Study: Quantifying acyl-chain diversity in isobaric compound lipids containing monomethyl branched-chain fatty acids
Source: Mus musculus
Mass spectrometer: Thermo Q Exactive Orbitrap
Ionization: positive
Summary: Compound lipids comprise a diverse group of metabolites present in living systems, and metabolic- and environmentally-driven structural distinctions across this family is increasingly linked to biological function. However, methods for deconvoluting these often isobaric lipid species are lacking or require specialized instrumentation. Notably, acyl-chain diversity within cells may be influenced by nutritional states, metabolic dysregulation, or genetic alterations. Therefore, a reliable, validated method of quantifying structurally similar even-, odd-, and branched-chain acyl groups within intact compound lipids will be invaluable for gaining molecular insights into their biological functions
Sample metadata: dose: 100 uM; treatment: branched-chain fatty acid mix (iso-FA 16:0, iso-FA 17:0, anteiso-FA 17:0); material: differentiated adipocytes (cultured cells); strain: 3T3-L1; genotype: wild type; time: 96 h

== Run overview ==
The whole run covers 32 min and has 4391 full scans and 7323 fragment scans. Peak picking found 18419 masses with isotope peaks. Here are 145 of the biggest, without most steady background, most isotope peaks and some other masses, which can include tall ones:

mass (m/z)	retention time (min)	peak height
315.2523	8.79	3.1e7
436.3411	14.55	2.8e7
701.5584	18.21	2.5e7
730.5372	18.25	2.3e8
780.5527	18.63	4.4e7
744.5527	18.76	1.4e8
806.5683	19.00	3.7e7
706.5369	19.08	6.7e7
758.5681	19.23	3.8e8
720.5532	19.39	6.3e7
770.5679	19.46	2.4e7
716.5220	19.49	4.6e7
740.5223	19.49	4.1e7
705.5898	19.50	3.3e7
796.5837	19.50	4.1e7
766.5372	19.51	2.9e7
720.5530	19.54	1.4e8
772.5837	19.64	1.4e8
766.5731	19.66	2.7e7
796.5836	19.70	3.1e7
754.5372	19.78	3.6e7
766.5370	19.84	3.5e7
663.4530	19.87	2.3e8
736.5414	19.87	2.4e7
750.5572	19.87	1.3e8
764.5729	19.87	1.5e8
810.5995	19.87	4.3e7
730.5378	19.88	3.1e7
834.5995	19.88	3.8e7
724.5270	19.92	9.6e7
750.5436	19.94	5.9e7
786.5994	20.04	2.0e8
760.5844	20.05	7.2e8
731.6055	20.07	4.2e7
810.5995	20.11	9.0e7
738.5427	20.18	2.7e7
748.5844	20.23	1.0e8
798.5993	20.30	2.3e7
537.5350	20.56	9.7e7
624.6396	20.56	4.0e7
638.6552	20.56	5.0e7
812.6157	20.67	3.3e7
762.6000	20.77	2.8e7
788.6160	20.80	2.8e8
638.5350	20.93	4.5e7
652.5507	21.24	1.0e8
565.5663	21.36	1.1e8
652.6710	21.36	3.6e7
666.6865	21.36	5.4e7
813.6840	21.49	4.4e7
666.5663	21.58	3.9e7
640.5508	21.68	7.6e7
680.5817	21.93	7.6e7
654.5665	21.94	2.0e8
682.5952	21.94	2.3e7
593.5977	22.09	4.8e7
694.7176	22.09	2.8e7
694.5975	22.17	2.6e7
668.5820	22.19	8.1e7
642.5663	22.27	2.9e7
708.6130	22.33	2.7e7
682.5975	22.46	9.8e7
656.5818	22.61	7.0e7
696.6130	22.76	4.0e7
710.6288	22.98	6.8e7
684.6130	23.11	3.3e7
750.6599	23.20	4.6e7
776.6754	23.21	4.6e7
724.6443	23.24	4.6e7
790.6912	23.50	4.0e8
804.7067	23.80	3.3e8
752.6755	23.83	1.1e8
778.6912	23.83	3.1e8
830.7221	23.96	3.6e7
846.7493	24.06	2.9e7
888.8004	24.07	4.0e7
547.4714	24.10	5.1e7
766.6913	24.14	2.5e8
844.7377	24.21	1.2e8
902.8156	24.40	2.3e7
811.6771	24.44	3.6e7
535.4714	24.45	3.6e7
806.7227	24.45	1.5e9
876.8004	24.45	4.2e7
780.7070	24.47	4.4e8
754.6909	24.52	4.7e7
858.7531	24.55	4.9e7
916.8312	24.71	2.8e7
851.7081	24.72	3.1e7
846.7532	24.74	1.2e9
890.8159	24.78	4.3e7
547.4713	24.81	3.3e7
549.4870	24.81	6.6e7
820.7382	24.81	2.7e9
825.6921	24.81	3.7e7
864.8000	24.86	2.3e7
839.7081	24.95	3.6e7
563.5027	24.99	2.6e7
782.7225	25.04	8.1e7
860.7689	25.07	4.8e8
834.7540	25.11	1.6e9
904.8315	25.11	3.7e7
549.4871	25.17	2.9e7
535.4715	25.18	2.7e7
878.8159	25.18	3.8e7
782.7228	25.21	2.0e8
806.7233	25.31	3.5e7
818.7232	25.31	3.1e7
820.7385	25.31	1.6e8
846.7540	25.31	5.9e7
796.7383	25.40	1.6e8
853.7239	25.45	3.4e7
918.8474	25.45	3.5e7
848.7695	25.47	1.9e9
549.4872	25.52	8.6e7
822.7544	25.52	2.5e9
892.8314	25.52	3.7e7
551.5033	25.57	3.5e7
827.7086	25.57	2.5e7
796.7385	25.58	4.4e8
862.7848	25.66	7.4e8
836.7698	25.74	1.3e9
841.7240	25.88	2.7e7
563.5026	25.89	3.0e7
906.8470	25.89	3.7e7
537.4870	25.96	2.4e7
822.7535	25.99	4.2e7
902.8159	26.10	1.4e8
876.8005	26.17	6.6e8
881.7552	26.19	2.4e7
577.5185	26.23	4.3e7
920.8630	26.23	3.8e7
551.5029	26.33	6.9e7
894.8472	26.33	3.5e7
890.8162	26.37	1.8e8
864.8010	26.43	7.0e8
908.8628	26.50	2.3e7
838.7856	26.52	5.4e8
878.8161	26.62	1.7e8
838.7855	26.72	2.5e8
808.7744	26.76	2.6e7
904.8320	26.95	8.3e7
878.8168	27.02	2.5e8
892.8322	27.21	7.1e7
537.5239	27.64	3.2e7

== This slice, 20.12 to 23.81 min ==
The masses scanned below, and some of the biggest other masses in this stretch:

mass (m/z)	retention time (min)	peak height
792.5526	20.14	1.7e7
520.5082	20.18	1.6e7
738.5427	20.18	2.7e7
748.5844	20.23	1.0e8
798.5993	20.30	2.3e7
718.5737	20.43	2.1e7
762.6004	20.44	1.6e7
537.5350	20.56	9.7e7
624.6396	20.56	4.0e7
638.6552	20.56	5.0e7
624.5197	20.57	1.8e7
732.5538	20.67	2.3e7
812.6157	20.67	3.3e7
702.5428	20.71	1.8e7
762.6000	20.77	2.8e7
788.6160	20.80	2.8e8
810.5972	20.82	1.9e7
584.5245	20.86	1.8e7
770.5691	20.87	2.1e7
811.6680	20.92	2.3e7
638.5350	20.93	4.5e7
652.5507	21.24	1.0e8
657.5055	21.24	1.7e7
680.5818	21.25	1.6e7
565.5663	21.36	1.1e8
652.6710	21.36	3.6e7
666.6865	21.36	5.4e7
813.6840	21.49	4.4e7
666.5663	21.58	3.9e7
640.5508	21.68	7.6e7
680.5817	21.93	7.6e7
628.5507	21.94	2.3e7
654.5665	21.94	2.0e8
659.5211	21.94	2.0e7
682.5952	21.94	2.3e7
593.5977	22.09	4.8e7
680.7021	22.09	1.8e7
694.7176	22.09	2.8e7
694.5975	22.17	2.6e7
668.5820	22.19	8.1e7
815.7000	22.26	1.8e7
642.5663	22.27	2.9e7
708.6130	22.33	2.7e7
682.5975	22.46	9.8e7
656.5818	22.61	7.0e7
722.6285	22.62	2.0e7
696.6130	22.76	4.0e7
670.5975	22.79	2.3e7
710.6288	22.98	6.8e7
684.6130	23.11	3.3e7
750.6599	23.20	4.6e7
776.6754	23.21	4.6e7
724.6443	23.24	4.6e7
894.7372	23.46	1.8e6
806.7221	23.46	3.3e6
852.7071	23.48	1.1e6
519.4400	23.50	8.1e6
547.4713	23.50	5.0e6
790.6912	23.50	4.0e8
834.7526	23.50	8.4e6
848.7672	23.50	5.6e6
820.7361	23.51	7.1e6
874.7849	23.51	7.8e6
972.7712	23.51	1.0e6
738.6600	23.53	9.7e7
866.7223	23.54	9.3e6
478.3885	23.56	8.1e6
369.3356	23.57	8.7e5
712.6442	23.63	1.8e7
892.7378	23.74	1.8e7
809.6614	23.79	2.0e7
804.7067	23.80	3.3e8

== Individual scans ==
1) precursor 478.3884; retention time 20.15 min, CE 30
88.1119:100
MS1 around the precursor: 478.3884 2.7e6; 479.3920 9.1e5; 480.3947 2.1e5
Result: Ion formula C29H52NO4+; adduct and structure open. Estimated probability 0.91. Class: Steroids and steroid derivatives.

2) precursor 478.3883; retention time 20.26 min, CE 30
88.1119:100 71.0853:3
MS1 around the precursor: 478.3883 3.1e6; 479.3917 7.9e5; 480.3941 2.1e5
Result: Best ion formula, uncertain: C29H52NO4+. Estimated probability 0.81.

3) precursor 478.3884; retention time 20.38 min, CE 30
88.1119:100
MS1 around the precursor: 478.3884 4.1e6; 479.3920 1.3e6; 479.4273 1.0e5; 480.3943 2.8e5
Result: Ion formula C29H52NO4+; adduct and structure open. Estimated probability 0.92.

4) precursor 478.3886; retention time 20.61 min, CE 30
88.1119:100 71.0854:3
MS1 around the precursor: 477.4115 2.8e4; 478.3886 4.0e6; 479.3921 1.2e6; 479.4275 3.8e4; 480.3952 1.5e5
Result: Best ion formula, uncertain: C29H52NO4+. Estimated probability 0.81.

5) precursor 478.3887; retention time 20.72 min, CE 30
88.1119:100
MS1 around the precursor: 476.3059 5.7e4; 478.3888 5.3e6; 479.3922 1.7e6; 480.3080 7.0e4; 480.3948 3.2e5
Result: Best ion formula, uncertain: C29H52NO4+. Estimated probability 0.81.

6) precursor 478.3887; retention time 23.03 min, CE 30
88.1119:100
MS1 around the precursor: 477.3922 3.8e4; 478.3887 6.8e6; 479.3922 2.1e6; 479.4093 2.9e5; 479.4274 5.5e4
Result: Best ion formula, uncertain: C29H52NO4+. Estimated probability 0.81.

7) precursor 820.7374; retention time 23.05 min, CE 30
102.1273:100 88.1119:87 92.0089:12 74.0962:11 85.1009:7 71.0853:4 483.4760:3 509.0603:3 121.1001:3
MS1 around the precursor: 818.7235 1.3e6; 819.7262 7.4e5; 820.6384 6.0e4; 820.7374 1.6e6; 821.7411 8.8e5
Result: Assigned ions: 85.1009 C6H13+, 71.0853 C5H11+. Best ion formula, uncertain: C51H98NO6+. Estimated probability 0.86.

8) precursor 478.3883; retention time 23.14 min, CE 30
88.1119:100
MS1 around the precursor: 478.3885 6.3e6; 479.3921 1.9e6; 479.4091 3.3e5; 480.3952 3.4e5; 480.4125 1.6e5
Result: Best ion formula, uncertain: C29H52NO4+. Estimated probability 0.81.

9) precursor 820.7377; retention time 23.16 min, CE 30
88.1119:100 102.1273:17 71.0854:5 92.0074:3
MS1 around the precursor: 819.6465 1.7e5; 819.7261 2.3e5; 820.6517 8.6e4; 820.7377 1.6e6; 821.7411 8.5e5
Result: Best ion formula, uncertain: C51H98NO6+. Estimated probability 0.58.

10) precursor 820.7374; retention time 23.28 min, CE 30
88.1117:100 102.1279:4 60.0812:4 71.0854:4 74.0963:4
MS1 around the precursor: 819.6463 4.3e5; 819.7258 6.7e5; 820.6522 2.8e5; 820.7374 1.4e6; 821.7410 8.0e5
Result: Best ion formula, uncertain: C51H98NO6+. Estimated probability 0.58.

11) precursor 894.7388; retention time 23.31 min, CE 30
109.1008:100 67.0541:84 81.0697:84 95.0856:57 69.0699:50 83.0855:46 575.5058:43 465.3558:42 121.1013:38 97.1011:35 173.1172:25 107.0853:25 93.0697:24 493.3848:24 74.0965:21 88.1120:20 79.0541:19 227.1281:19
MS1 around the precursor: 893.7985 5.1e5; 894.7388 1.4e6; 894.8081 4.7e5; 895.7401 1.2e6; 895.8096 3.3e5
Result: Low-mass fragments fit 109.1008 C8H13+, 95.0856 C7H11+, 81.0697 C6H9+, 69.0699 C5H9+, 67.0541 C5H7+.

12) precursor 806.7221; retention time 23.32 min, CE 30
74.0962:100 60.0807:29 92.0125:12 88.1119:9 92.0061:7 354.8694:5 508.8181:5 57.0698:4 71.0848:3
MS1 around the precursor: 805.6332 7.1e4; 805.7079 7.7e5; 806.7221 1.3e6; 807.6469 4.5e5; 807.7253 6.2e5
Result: Ion formula C50H96NO6+; adduct and structure open. Estimated probability 0.93.

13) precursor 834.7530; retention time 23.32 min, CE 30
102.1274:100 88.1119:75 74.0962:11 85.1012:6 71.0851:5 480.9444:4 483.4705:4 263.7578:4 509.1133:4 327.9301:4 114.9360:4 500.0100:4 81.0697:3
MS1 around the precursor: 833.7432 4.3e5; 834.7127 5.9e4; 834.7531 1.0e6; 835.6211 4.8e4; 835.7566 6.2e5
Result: Fragment formulas: 85.1012 C6H13+, 71.0851 C5H11+. Best ion formula, uncertain: C52H100NO6+. Estimated probability 0.73.

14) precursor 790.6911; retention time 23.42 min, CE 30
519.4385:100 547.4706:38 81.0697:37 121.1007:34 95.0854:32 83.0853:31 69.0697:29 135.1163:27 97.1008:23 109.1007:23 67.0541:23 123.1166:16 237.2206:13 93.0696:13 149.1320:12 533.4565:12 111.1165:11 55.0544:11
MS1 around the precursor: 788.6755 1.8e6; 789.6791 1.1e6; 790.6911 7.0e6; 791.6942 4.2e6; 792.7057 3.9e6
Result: Lipid: TG 46:3 (C49H88O6, [M+NH4]+).

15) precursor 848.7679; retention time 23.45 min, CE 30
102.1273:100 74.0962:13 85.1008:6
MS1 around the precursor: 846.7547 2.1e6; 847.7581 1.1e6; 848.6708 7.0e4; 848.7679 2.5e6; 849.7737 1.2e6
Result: Ion formula C53H102NO6+; adduct and structure open. Estimated probability 0.95.

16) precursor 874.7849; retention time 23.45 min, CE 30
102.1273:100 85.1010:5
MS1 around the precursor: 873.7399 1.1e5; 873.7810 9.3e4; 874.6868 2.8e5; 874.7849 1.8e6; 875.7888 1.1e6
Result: Ion formula C55H104NO6+; adduct and structure open. Estimated probability 0.91.

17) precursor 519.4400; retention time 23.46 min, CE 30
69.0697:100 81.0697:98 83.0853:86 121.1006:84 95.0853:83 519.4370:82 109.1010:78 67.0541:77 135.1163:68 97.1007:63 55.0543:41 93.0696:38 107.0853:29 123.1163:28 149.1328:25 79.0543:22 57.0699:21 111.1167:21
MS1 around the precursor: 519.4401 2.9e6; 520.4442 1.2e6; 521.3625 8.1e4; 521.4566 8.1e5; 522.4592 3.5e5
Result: Elutes with scan 14, which has this ion among its fragments, so it may be a piece formed before the scan. Without that clue: Peaks explained: 121.1006 C9H13+, 109.1010 C8H13+, 95.0853 C7H11+, 83.0853 C6H11+, 81.0697 C6H9+, 69.0697 C5H9+. Ion formula C33H59O4+; adduct and structure open. Possibly formed in the source. Estimated probability 0.93.

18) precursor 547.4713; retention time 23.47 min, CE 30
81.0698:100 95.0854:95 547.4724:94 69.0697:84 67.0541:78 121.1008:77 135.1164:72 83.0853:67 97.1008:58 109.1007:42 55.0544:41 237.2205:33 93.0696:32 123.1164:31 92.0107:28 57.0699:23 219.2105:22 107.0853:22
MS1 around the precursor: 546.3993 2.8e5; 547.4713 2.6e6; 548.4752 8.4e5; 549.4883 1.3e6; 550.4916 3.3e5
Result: Ion formula C35H63O4+; adduct and structure open. Estimated probability 0.99.

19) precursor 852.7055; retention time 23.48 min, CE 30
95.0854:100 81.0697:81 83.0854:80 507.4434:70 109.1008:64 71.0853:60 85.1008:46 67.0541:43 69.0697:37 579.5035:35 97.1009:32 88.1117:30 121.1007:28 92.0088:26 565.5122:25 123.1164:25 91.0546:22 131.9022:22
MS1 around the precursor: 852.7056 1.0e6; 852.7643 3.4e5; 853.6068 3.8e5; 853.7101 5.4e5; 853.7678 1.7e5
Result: Ion formula C54H94NO6+; adduct and structure open. Estimated probability 0.96.

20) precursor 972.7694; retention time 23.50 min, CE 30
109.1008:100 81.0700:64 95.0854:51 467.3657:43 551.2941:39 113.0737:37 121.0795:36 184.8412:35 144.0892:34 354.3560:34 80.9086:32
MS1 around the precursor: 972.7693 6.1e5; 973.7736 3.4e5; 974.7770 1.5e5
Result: Assigned ions: 109.1008 C8H13+, 95.0854 C7H11+, 81.0700 C6H9+. Best ion formula, uncertain: C55H106NO12+. Estimated probability 0.57.

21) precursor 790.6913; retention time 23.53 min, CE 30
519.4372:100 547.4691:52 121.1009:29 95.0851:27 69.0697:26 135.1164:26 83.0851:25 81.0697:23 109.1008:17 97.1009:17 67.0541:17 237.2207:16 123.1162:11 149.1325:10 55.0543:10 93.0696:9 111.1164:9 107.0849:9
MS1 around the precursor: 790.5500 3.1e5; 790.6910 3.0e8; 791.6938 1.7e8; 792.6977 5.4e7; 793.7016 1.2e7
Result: Fragment formulas: 547.4691 C35H63O4+, 121.1009 C9H13+, 95.0851 C7H11+. Lipid: TG 46:3 (C49H88O6, [M+NH4]+).

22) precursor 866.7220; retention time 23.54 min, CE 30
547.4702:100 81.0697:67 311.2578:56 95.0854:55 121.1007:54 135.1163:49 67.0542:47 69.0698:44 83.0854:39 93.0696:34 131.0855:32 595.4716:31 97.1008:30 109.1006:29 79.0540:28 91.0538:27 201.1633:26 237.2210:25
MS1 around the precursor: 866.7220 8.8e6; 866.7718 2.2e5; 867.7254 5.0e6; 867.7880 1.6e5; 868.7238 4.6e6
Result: Fragments: 547.4702 C35H63O4+, 311.2578 C19H35O3+, 135.1163 C10H15+, 121.1007 C9H13+, 95.0854 C7H11+, 81.0697 C6H9+. Lipid: TG 52:7 (C55H92O6, [M+NH4]+).

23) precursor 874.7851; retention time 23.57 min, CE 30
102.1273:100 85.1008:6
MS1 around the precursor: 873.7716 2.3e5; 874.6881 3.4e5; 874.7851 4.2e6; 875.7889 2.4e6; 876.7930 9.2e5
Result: Ion formula C55H104NO6+; adduct and structure open. Estimated probability 0.91.

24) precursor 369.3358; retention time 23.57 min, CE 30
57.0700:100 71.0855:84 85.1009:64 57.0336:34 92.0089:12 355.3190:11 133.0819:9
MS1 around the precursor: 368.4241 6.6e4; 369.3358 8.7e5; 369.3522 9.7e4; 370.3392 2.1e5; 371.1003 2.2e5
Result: Fragment formulas: 85.1009 C6H13+, 71.0855 C5H11+, 57.0700 C4H9+, 57.0336 C3H5O+. Ion formula C23H45O3+; adduct and structure open. Estimated probability 0.98.

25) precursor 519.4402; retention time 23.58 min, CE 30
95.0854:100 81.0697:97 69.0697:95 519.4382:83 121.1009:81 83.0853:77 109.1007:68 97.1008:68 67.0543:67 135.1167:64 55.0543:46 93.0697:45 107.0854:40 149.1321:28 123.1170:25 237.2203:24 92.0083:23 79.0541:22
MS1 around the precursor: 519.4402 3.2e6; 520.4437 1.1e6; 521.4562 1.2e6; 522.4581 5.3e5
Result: Elutes with scan 14, whose fragments include this mass, so it may be a piece formed before the scan. Without that clue: Ion formula C33H59O4+; adduct and structure open. Possibly formed in the source. Estimated probability 0.93.

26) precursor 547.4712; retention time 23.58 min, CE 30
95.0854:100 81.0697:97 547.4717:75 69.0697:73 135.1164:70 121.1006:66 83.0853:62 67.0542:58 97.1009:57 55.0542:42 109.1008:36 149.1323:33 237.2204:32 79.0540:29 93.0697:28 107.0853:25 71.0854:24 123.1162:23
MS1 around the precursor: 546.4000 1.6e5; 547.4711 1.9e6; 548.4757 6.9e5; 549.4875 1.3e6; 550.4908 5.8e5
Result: Peaks explained: 135.1164 C10H15+, 121.1006 C9H13+, 95.0854 C7H11+, 83.0853 C6H11+, 81.0697 C6H9+, 69.0697 C5H9+. Ion formula C35H63O4+; adduct and structure open. Estimated probability 0.99. Class: Glycerolipids.

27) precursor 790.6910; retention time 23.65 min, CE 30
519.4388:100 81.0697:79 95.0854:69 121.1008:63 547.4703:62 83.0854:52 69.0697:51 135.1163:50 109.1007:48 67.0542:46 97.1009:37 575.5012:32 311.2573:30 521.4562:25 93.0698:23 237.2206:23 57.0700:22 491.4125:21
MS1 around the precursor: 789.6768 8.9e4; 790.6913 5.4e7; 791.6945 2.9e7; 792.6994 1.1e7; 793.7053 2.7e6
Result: Level 3: TG 46:3 | C49H88O6 | [M+NH4]+.

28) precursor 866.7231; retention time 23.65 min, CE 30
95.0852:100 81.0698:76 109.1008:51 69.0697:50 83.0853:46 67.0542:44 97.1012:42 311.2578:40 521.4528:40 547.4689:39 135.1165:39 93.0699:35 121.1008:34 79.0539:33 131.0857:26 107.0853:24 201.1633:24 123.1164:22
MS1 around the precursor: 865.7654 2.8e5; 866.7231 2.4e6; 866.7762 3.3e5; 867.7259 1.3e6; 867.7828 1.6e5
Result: Peaks explained: 109.1008 C8H13+, 95.0852 C7H11+, 83.0853 C6H11+, 81.0698 C6H9+, 69.0697 C5H9+, 67.0542 C5H7+. [M+NH4]+ of TG 52:7, C55H92O6 (rule-based lipid annotation).

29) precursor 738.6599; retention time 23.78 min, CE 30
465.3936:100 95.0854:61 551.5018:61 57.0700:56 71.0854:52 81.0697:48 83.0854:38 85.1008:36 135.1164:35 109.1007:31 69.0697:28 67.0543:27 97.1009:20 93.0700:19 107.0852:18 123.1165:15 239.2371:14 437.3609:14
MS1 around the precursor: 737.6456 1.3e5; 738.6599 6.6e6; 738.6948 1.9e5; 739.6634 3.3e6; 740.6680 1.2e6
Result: Assigned ions: 465.3936 C29H53O4+, 95.0854 C7H11+. Level 3: TG 42:1 | C45H84O6 | [M+NH4]+. Only the total of carbons and double bonds is known.

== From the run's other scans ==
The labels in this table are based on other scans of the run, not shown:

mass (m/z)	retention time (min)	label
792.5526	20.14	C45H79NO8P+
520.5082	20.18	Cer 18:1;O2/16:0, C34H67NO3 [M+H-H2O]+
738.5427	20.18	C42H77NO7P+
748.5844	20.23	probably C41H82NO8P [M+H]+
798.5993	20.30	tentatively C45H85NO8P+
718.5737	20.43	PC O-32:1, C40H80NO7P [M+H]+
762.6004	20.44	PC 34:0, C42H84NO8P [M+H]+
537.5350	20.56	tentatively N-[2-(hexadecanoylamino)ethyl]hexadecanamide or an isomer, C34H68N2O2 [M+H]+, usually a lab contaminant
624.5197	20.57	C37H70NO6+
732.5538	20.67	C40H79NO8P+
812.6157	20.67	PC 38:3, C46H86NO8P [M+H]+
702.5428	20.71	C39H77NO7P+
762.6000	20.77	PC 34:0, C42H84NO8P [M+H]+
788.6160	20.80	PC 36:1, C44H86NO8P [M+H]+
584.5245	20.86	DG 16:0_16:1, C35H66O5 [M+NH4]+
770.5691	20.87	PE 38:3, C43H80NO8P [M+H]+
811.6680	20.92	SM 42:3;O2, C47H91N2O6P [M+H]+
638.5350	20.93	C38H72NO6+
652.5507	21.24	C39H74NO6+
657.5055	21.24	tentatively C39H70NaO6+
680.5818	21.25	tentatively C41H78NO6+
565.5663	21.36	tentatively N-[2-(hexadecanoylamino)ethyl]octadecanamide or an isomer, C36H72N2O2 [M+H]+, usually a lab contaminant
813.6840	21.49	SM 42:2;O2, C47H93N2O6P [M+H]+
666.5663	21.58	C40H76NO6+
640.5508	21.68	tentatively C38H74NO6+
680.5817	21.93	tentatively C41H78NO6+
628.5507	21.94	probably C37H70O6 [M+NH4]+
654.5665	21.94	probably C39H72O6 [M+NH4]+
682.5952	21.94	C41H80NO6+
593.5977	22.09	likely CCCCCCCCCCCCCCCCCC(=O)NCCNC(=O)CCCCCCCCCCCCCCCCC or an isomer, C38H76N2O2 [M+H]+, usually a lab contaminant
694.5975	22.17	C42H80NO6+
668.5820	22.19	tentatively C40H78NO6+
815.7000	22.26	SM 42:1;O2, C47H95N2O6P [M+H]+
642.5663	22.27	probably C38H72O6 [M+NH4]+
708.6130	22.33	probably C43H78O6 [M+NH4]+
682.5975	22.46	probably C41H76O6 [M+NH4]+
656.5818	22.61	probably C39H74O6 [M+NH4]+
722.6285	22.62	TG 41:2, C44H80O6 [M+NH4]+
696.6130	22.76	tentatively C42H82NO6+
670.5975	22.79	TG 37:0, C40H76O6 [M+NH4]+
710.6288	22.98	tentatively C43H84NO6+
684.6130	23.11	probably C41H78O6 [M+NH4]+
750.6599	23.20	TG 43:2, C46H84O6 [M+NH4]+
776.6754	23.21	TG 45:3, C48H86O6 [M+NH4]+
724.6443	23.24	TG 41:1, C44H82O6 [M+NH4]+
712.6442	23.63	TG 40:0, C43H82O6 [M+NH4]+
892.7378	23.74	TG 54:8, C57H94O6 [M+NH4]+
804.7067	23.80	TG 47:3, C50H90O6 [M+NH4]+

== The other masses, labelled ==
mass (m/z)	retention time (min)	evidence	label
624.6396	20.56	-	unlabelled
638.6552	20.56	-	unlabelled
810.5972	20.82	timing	probably [M+Na]+ of the molecule that gives 788.6160 (PC 36:1)
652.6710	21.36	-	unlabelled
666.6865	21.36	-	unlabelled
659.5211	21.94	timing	probably [M+Na]+ of the molecule that gives 654.5665 (C39H72O6)
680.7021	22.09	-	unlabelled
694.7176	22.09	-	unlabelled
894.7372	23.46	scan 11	unlabelled
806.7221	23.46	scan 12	C50H96NO6+
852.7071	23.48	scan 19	C54H94NO6+
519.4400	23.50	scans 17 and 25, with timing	C33H59O4+, probably an in-source fragment of the molecule that gives 790.6912 (TG 46:3)
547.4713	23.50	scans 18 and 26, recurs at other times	C35H63O4+ (perhaps background, or a peak's tail)
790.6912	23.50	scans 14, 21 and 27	TG 46:3, C49H88O6 [M+NH4]+
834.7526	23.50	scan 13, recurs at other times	tentatively C52H100NO6+ (perhaps background, or a peak's tail)
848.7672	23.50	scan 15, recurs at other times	C53H102NO6+ (perhaps background, or a peak's tail)
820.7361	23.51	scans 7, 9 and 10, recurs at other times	tentatively C51H98NO6+ (perhaps background, or a peak's tail)
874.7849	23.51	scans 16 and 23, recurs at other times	C55H104NO6+ (perhaps background, or a peak's tail)
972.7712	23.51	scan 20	tentatively C55H106NO12+
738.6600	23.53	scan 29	TG 42:1, C45H84O6 [M+NH4]+
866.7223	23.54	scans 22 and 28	TG 52:7, C55H92O6 [M+NH4]+
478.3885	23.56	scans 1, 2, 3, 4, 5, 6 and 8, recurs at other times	C29H52NO4+ (perhaps background, or a peak's tail)
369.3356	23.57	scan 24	C23H45O3+
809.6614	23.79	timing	probably [M+Na]+ of the molecule that gives 804.7067 (TG 47:3)

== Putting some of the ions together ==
- At 20.80 min, 2 masses probably come from one molecule, PC 36:1 (C44H86NO8P): 788.6160 [M+H]+ and 810.5972 [M+Na]+.
- At 21.94 min, 2 masses probably come from one molecule, C39H72O6: 654.5665 [M+NH4]+ and 659.5211 [M+Na]+.
- At 23.50 min, 2 masses probably come from one molecule, TG 46:3 (C49H88O6): 790.6912 [M+NH4]+ and 519.4400 fragment.
- At 23.80 min, 2 masses probably come from one molecule, TG 47:3 (C50H90O6): 804.7067 [M+NH4]+ and 809.6614 [M+Na]+.